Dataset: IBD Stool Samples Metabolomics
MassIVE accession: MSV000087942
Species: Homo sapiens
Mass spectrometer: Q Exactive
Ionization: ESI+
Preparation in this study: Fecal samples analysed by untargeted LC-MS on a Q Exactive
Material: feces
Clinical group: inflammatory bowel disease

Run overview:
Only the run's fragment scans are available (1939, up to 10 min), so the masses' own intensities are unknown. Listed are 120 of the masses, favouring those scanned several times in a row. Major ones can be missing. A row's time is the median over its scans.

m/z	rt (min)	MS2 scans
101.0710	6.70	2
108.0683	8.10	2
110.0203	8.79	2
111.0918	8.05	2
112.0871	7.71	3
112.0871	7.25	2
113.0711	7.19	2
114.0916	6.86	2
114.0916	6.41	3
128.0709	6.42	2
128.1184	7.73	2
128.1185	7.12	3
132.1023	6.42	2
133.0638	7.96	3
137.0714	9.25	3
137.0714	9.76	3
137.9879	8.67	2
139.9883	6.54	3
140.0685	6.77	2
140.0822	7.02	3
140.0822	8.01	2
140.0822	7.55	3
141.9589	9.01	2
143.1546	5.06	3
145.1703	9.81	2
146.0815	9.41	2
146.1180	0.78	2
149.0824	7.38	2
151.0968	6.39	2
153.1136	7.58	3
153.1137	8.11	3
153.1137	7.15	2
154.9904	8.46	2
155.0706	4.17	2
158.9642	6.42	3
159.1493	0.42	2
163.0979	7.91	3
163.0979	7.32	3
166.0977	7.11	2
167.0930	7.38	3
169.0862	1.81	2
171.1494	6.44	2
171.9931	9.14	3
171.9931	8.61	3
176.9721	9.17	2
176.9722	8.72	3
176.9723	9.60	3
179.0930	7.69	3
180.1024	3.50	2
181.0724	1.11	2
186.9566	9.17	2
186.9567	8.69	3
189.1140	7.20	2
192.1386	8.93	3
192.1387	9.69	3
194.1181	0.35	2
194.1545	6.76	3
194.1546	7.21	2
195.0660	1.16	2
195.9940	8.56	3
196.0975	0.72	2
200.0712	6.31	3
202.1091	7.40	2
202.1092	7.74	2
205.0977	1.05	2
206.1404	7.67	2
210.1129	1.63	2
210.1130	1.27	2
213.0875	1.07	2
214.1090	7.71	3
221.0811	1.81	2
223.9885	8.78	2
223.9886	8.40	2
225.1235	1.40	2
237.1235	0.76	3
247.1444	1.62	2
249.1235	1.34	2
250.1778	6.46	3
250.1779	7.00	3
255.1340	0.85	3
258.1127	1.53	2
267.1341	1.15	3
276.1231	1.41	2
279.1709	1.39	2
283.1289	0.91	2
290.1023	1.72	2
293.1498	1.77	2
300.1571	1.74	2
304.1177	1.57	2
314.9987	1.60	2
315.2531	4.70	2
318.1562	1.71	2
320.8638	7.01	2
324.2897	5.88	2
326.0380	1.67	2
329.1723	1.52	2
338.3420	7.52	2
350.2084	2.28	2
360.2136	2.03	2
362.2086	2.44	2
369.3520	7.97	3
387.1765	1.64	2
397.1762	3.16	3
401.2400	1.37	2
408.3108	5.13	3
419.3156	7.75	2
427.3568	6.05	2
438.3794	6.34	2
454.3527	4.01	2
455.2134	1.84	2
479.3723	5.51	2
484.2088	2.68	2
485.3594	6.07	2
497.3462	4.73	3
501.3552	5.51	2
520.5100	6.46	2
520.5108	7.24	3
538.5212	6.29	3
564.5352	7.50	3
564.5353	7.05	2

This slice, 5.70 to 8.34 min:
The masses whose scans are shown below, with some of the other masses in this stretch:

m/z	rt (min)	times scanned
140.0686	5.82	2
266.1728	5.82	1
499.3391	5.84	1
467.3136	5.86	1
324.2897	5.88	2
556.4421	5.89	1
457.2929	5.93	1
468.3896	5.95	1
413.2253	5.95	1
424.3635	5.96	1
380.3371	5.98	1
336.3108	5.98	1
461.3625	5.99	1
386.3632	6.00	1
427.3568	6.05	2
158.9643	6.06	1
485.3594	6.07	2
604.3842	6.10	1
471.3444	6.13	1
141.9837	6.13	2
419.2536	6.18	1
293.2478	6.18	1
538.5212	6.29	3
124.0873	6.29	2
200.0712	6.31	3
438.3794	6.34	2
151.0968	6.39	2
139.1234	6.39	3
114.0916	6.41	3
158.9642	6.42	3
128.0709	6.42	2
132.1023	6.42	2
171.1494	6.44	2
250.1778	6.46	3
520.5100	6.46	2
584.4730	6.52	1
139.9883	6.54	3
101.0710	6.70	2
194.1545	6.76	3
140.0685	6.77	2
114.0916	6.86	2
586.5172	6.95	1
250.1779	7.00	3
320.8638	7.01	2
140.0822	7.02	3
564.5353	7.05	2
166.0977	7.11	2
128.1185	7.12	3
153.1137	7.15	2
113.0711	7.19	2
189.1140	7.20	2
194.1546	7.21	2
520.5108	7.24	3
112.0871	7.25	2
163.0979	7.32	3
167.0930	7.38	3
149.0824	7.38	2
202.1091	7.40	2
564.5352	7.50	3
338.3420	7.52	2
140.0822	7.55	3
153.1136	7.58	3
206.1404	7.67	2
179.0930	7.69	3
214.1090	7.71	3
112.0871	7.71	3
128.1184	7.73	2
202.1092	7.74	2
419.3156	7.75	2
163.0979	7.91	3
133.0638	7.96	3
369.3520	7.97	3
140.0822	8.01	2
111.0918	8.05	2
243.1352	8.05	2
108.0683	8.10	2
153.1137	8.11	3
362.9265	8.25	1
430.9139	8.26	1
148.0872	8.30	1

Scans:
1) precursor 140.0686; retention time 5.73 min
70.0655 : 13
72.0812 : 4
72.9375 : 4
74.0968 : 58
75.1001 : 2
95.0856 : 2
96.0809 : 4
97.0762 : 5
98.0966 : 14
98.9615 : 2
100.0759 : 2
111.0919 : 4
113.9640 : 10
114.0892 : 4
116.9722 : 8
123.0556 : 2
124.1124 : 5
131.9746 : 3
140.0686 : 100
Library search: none. No confident formula. By mass alone: 72.0812 C4H10N+, 70.0655 C4H8N+.

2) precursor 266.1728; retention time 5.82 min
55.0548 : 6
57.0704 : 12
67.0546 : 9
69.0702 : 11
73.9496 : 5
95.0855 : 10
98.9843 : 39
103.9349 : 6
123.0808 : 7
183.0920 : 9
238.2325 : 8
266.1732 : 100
Ion C13H25NNaO3+, likely [M+Na]+ of C13H25NO3; structure open. Another ion of the same compound would help confirm this.
Annotated peaks: 55.0548 = C4H7+; 57.0704 = C4H9+; 67.0546 = C5H7+ loss of C8H18NNaO3; 69.0702 = C5H9+ loss of C8H16NNaO3; 95.0855 = C7H11+ loss of C6H14NNaO3; 123.0808 = C8H11O+; 266.1732 = C13H25NNaO3+ (precursor)

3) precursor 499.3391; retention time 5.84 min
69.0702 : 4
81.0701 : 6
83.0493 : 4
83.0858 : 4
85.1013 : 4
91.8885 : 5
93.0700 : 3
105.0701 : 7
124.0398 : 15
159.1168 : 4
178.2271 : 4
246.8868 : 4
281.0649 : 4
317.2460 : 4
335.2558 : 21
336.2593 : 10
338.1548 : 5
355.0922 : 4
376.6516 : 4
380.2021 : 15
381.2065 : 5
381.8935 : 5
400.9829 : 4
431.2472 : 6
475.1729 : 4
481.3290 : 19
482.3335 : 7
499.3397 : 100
Best ion formula, uncertain: C29H48NaO5+.

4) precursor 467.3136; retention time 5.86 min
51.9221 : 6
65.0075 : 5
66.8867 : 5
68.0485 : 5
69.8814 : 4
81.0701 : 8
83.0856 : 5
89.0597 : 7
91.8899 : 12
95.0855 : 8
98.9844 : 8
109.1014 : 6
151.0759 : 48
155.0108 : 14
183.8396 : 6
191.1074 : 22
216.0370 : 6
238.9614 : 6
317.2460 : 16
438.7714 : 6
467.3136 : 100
Ion C28H44NaO4+, likely [M+Na]+ of C28H44O4; structure open. This scan alone may not settle the call.
Annotated peaks: 81.0701 = C6H9+; 83.0856 = C6H11+; 95.0855 = C7H11+; 109.1014 = C8H13+; 151.0759 = C9H11O2+; 191.1074 = C12H15O2+; 317.2460 = C19H34NaO2+ loss of C9H10O2; 467.3136 = C28H44NaO4+ (precursor)

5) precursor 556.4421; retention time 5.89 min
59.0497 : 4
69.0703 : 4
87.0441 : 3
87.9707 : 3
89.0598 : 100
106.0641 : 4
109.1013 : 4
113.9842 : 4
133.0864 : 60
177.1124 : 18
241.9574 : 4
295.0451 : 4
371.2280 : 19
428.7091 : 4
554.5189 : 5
Likely Octaethylene glycol monododecyl ether, CCCCCCCCCCCCOCCOCCOCCOCCOCCOCCOCCOCCO or a close isomer (C28H58O9, [M+NH4]+).
Annotated peaks: 89.0598 = C4H9O2+; 109.1013 = C8H13+; 133.0864 = C6H13O3+; 177.1124 = C8H17O4+; 371.2280 = C16H35O9+ loss of C12H27N

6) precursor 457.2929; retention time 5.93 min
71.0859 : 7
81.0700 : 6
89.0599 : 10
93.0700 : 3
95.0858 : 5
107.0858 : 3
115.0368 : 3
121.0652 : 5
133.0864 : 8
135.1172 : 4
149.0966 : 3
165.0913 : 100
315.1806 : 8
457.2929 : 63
Ion C26H42NaO5+, likely [M+Na]+ of C26H42O5; structure open.
Annotated peaks: 71.0859 = C5H11+; 81.0700 = C6H9+; 95.0858 = C7H11+; 121.0652 = C8H9O+; 165.0913 = C10H13O2+; 457.2929 = C26H42NaO5+ (precursor)

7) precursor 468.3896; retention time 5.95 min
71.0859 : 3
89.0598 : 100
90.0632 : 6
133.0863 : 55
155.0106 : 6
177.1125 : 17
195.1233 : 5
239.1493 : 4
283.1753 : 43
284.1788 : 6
Ion C24H54NO7+, likely [M+NH4]+ of C24H50O7; structure open. Class: Organooxygen compounds.
Annotated peaks: 195.1233 = C8H19O5+; 283.1753 = C12H27O7+ loss of C12H27N
Chance of each structure for C24H50O7 [M+NH4]+: Hexaethylene glycol monododecyl ether, CCCCCCCCCCCCOCCOCCOCCOCCOCCOCCO, p=0.38; CCCCCCCCCCC(C)OCCOCCOCCOCCOCCOCCO (in silico), p=0.05; other, p=0.57

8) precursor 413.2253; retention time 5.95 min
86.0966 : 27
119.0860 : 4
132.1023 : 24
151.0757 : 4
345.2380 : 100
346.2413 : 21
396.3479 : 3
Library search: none. Ranked ion formulas (unconfirmed): C24H33N2O2S+ 0.29. By mass alone: 132.1023 C6H14NO2+, 86.0966 C5H12N+.

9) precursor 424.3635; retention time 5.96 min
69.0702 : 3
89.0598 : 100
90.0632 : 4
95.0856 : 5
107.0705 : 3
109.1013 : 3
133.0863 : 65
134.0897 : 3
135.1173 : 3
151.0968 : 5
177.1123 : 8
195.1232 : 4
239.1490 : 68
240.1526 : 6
Likely Laureth-5, CCCCCCCCCCCCOCCOCCOCCOCCOCCO or a close isomer (C22H46O6, [M+NH4]+). Class: Organooxygen compounds.
Annotated peaks: 95.0856 = C7H11+; 151.0968 = C6H15O4+; 195.1232 = C8H19O5+; 239.1490 = C10H23O6+ loss of C12H27N
Chance of each structure for C22H46O6 [M+NH4]+: Laureth-5, CCCCCCCCCCCCOCCOCCOCCOCCOCCO, p=0.48; CCCCCCCCCCC(C)OCCOCCOCCOCCOCCO, p=0.17; CCCCCCCCCC(CC)OCCOCCOCCOCCOCCO, p=0.09; CCCCCCCC(CCCC)OCCOCCOCCOCCOCCO, p=0.04; other, p=0.22

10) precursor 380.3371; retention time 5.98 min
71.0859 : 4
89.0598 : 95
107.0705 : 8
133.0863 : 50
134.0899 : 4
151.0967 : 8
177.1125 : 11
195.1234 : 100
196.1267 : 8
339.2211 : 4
[M+NH4]+ of C20H42O5; a weak lead is 3,6,9,12-Tetraoxatetracosan-1-ol, CCCCCCCCCCCCOCCOCCOCCOCCO or something close to it. Class: Organooxygen compounds.
Annotated peaks: 107.0705 = C4H11O3+; 151.0967 = C6H15O4+; 195.1234 = C8H19O5+ loss of C12H27N

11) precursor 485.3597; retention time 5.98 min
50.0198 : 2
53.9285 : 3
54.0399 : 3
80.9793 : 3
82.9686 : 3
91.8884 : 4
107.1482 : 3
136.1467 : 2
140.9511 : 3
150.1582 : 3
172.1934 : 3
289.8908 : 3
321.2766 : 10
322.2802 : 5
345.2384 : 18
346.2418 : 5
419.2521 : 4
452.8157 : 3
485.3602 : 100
Composition C29H50NaO4+; not identified further. Another ion of the same compound would help confirm this.

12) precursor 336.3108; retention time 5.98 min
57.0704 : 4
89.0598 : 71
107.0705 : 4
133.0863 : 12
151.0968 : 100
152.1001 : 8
Likely Triethylene Glycol Monododecyl Ether, CCCCCCCCCCCCOCCOCCOCCO or a close isomer (C18H38O4, [M+NH4]+). Class: Organooxygen compounds.
Annotated peaks: 107.0705 = C4H11O3+; 151.0968 = C6H15O4+ loss of C12H27N

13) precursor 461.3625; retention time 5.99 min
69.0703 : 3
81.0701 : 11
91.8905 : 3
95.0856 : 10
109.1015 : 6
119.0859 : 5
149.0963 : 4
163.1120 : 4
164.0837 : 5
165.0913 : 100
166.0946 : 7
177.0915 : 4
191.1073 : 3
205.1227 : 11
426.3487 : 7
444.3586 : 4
[M+H]+ of C29H48O4; a weak lead is 13'-carboxy-alpha-tocopherol, Cc1c(C)c2c(c(C)c1O)CCC(C)(CCCC(C)CCCC(C)CCCC(C)C(=O)O)O2 or something close to it. Class: Prenol lipids.
Annotated peaks: 81.0701 = C6H9+; 95.0856 = C7H11+; 109.1015 = C8H13+; 119.0859 = C9H11+; 163.1120 = C11H15O+; 165.0913 = C10H13O2+; 177.0915 = C11H13O2+; 205.1227 = C13H17O2+

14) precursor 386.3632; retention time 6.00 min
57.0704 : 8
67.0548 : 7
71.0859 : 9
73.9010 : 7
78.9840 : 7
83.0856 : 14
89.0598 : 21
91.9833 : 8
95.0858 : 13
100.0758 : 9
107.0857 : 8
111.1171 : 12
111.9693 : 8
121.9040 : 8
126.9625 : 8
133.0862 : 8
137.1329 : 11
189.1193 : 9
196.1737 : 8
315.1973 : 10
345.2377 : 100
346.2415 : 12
Best ion formula, uncertain: C23H48NO3+. Some main peaks are unassigned, so the spectrum may be mixed.

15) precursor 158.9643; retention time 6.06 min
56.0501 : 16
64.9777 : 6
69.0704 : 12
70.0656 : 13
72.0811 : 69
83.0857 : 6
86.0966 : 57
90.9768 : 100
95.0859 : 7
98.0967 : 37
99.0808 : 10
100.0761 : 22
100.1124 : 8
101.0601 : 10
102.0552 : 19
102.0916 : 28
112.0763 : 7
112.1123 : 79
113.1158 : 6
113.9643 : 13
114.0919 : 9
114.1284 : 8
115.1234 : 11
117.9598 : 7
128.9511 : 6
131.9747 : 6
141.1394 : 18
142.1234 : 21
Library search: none. No confident formula.

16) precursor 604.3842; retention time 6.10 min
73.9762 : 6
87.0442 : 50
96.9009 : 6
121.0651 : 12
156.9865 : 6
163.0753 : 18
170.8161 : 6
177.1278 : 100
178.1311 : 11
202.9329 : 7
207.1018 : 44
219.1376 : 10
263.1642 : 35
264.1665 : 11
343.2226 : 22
Likely Cc1cc(CCC(=O)OCCOCCOCCOC(=O)CCc2cc(C)c(O)c(C(C)(C)C)c2)cc(C(C)(C)C)c1O (C34H50O8, [M+NH4]+). Class: Benzene and substituted derivatives.
Annotated peaks: 87.0442 = C4H7O2+; 121.0651 = C8H9O+; 163.0753 = C10H11O2+; 177.1278 = C12H17O+ from *Cc1cc(C)c(O)c(C(C)(C)C)c1; 207.1018 = C12H15O3+; 219.1376 = C14H19O2+ from *C(=O)CCc1cc(C)c(O)c(C(C)(C)C)c1; 263.1642 = C16H23O3+ from *CCOC(=O)CCc1cc(C)c(O)c(C(C)(C)C)c1
Chance of each structure for C34H50O8 [M+NH4]+: Cc1cc(CCC(=O)OCCOCCOCCOC(=O)CCc2cc(C)c(O)c(C(C)(C)C)c2)cc(C(C)(C)C)c1O, p=0.84; other, p=0.16

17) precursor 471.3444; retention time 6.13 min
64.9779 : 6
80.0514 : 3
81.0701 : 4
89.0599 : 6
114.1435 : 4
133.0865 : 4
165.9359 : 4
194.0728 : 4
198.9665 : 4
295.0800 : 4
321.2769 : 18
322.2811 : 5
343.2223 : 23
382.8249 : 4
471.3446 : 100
Best ion formula, uncertain: C28H48NaO4+. Another ion of the same compound would help confirm this.

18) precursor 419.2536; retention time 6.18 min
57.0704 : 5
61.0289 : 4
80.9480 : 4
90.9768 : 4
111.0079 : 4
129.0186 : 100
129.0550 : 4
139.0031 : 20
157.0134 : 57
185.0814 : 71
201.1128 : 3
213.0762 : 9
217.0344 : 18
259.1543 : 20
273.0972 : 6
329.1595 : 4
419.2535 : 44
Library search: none. Ranked ion formulas (unconfirmed): C19H41NaO6P+ 0.31; C23H35N2O5+ 0.19. By mass alone: 129.0186 C5H5O4+.

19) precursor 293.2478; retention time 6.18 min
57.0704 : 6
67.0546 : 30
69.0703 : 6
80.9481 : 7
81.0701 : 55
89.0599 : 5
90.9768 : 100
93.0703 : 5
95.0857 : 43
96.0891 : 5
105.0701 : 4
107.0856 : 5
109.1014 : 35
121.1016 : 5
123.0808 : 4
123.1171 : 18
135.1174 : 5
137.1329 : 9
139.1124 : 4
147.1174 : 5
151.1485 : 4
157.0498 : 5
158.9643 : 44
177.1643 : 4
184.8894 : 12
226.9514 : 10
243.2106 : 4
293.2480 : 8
Composition C19H33O2+; not identified further.
Annotated peaks: 57.0704 = C4H9+; 67.0546 = C5H7+; 69.0703 = C5H9+; 81.0701 = C6H9+; 93.0703 = C7H9+; 95.0857 = C7H11+ loss of C12H22O2; 105.0701 = C8H9+ loss of C11H24O2; 107.0856 = C8H11+ loss of C11H22O2; 109.1014 = C8H13+ loss of C11H20O2; 121.1016 = C9H13+ loss of C10H20O2; 123.1171 = C9H15+ loss of C10H18O2; 135.1174 = C10H15+ loss of C9H18O2; 137.1329 = C10H17+ loss of C9H16O2; 147.1174 = C11H15+ loss of C8H18O2; 177.1643 = C13H21+ loss of C6H12O2; 293.2480 = C19H33O2+ (precursor)

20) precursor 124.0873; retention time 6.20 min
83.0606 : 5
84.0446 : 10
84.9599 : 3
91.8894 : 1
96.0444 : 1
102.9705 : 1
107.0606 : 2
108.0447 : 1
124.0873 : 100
Best ion formula, uncertain: C6H10N3+.

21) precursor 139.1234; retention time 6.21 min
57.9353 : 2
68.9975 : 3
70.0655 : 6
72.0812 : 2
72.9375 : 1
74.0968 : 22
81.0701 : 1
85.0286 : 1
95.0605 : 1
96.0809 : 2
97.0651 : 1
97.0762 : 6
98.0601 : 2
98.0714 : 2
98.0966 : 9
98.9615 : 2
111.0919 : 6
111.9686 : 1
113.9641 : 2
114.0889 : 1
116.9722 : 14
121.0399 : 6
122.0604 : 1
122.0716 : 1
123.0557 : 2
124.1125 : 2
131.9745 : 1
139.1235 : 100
Best ion formula, uncertain: C8H15N2+. This scan alone may not settle the call.
Annotated peaks: 70.0655 = C4H8N+ loss of C4H7N; 72.0812 = C4H10N+ loss of C4H5N; 74.0968 = C4H12N+ loss of C4H3N; 81.0701 = C6H9+ loss of C2H6N2; 95.0605 = C5H7N2+ loss of C3H8; 96.0809 = C6H10N+ loss of C2H5N; 97.0762 = C5H9N2+ loss of C3H6; 98.0966 = C6H12N+ loss of C2H3N; 111.0919 = C6H11N2+ loss of C2H4; 139.1235 = C8H15N2+ (precursor)

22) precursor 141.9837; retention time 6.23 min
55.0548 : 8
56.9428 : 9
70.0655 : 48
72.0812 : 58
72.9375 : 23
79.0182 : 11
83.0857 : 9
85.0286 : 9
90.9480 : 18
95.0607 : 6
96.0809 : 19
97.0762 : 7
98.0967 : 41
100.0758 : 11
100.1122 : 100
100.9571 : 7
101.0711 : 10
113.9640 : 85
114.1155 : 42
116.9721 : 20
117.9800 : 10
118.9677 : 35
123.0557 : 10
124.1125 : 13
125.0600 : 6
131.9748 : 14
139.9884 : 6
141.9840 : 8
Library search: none. No confident formula. By mass alone: 79.0182 C5H3O+.

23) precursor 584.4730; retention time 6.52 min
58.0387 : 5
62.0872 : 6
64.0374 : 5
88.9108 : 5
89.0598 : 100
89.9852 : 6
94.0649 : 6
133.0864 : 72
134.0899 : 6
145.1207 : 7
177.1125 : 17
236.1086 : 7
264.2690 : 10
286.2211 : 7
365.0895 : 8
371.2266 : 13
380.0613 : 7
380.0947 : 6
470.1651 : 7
[M+NH4]+ of C30H62O9; a weak lead is CCCCCCCCCCCCCCOCCOCCOCCOCCOCCOCCOCCOCCO or something close to it. Class: Organooxygen compounds.
Annotated peaks: 89.0598 = C4H9O2+; 133.0864 = C6H13O3+; 177.1125 = C8H17O4+; 264.2690 = C18H34N+

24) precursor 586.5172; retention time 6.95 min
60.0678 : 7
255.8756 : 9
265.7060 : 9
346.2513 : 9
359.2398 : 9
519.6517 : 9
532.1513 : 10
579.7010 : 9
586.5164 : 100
Composition C36H69NNaO3+; not identified further. Another ion of the same compound would help confirm this.

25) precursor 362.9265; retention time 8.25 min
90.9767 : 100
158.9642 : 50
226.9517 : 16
Reads as salt cluster ion.

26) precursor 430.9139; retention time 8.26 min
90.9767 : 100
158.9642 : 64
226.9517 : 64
Reads as salt cluster ion.

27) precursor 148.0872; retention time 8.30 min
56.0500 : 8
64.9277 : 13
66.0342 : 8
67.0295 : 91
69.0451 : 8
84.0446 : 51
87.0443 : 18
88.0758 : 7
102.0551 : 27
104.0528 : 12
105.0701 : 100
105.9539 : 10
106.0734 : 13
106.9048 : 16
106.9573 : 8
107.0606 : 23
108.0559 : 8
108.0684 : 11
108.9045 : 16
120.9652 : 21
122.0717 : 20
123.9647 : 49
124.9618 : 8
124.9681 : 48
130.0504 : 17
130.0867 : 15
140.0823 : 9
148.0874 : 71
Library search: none. No confident formula. By mass alone: 122.0717 C6H8N3+, 108.0559 C5H6N3+, 107.0606 C6H7N2+, 105.0701 C8H9+, 69.0451 C3H5N2+, 67.0295 C3H3N2+, 66.0342 C4H4N+.

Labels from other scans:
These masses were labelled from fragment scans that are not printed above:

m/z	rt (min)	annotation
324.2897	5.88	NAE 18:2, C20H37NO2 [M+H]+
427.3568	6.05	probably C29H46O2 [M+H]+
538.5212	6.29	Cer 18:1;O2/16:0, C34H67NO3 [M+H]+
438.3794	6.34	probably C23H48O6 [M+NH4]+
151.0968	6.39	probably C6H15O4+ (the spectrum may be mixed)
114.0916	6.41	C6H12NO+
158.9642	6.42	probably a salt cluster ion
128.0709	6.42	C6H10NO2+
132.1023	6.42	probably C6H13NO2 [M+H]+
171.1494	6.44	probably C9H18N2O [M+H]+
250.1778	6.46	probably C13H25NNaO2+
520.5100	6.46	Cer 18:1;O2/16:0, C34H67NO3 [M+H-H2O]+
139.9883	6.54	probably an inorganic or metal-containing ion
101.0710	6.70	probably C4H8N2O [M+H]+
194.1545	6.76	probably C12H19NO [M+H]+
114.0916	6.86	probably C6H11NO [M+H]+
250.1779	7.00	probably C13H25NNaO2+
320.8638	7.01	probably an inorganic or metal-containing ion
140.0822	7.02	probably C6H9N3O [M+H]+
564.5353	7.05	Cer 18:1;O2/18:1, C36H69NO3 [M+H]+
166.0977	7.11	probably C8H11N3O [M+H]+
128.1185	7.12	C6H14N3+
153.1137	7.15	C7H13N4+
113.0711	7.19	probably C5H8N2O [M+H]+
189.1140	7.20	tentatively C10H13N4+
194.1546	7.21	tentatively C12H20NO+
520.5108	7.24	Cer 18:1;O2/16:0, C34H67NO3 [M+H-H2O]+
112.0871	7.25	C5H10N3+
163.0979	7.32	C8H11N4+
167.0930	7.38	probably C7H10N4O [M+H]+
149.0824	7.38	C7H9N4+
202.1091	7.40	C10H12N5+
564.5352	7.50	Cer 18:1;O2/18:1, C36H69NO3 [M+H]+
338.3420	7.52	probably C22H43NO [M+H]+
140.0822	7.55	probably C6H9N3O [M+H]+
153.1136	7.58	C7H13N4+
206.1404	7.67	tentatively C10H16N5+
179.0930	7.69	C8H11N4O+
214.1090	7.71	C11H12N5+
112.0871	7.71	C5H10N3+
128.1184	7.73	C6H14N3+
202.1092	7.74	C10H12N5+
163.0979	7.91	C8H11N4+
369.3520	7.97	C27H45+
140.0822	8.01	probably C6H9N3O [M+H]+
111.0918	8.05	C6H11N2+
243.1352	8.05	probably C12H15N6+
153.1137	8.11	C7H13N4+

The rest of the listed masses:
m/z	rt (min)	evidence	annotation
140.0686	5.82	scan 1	unknown
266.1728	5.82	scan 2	probably C13H25NO3 [M+Na]+
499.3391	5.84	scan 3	tentatively C29H48NaO5+
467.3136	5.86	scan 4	probably C28H44O4 [M+Na]+
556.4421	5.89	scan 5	likely Octaethylene glycol monododecyl ether or an isomer, C28H58O9 [M+NH4]+, usually a lab contaminant
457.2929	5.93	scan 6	probably C26H42O5 [M+Na]+
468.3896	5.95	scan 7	probably C24H50O7 [M+NH4]+, in a PEG-type series, so probably a contaminant
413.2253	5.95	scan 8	unknown
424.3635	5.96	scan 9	likely Laureth-5 or an isomer, C22H46O6 [M+NH4]+, usually a lab contaminant
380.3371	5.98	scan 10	tentatively 3,6,9,12-Tetraoxatetracosan-1-ol or an isomer, C20H42O5 [M+NH4]+, usually a lab contaminant
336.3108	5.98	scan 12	likely Triethylene Glycol Monododecyl Ether or an isomer, C18H38O4 [M+NH4]+, usually a lab contaminant
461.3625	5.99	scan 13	tentatively 13'-carboxy-alpha-tocopherol or an isomer, C29H48O4 [M+H]+
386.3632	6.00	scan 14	tentatively C23H48NO3+ (the spectrum may be mixed)
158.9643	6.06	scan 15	unknown
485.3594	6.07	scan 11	probably C29H50NaO4+
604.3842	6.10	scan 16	likely Cc1cc(CCC(=O)OCCOCCOCCOC(=O)CCc2cc(C)c(O)c(C(C)(C)C)c2)cc(C(C)(C)C)c1O, C34H50O8 [M+NH4]+, usually a lab contaminant
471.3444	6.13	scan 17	tentatively C28H48NaO4+
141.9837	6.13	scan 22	unknown
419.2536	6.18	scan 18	unknown
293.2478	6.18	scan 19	C19H33O2+
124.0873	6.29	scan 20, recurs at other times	tentatively C6H10N3+ (perhaps background, or a peak's tail)
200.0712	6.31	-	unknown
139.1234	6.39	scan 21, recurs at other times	tentatively C8H15N2+ (perhaps background, or a peak's tail)
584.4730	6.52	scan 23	tentatively CCCCCCCCCCCCCCOCCOCCOCCOCCOCCOCCOCCOCCO or an isomer, C30H62O9 [M+NH4]+, usually a lab contaminant
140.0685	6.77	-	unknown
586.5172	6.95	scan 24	probably C36H69NNaO3+
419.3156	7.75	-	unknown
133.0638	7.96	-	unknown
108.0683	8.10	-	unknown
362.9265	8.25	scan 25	probably a salt cluster ion
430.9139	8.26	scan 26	probably a salt cluster ion
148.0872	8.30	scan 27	unknown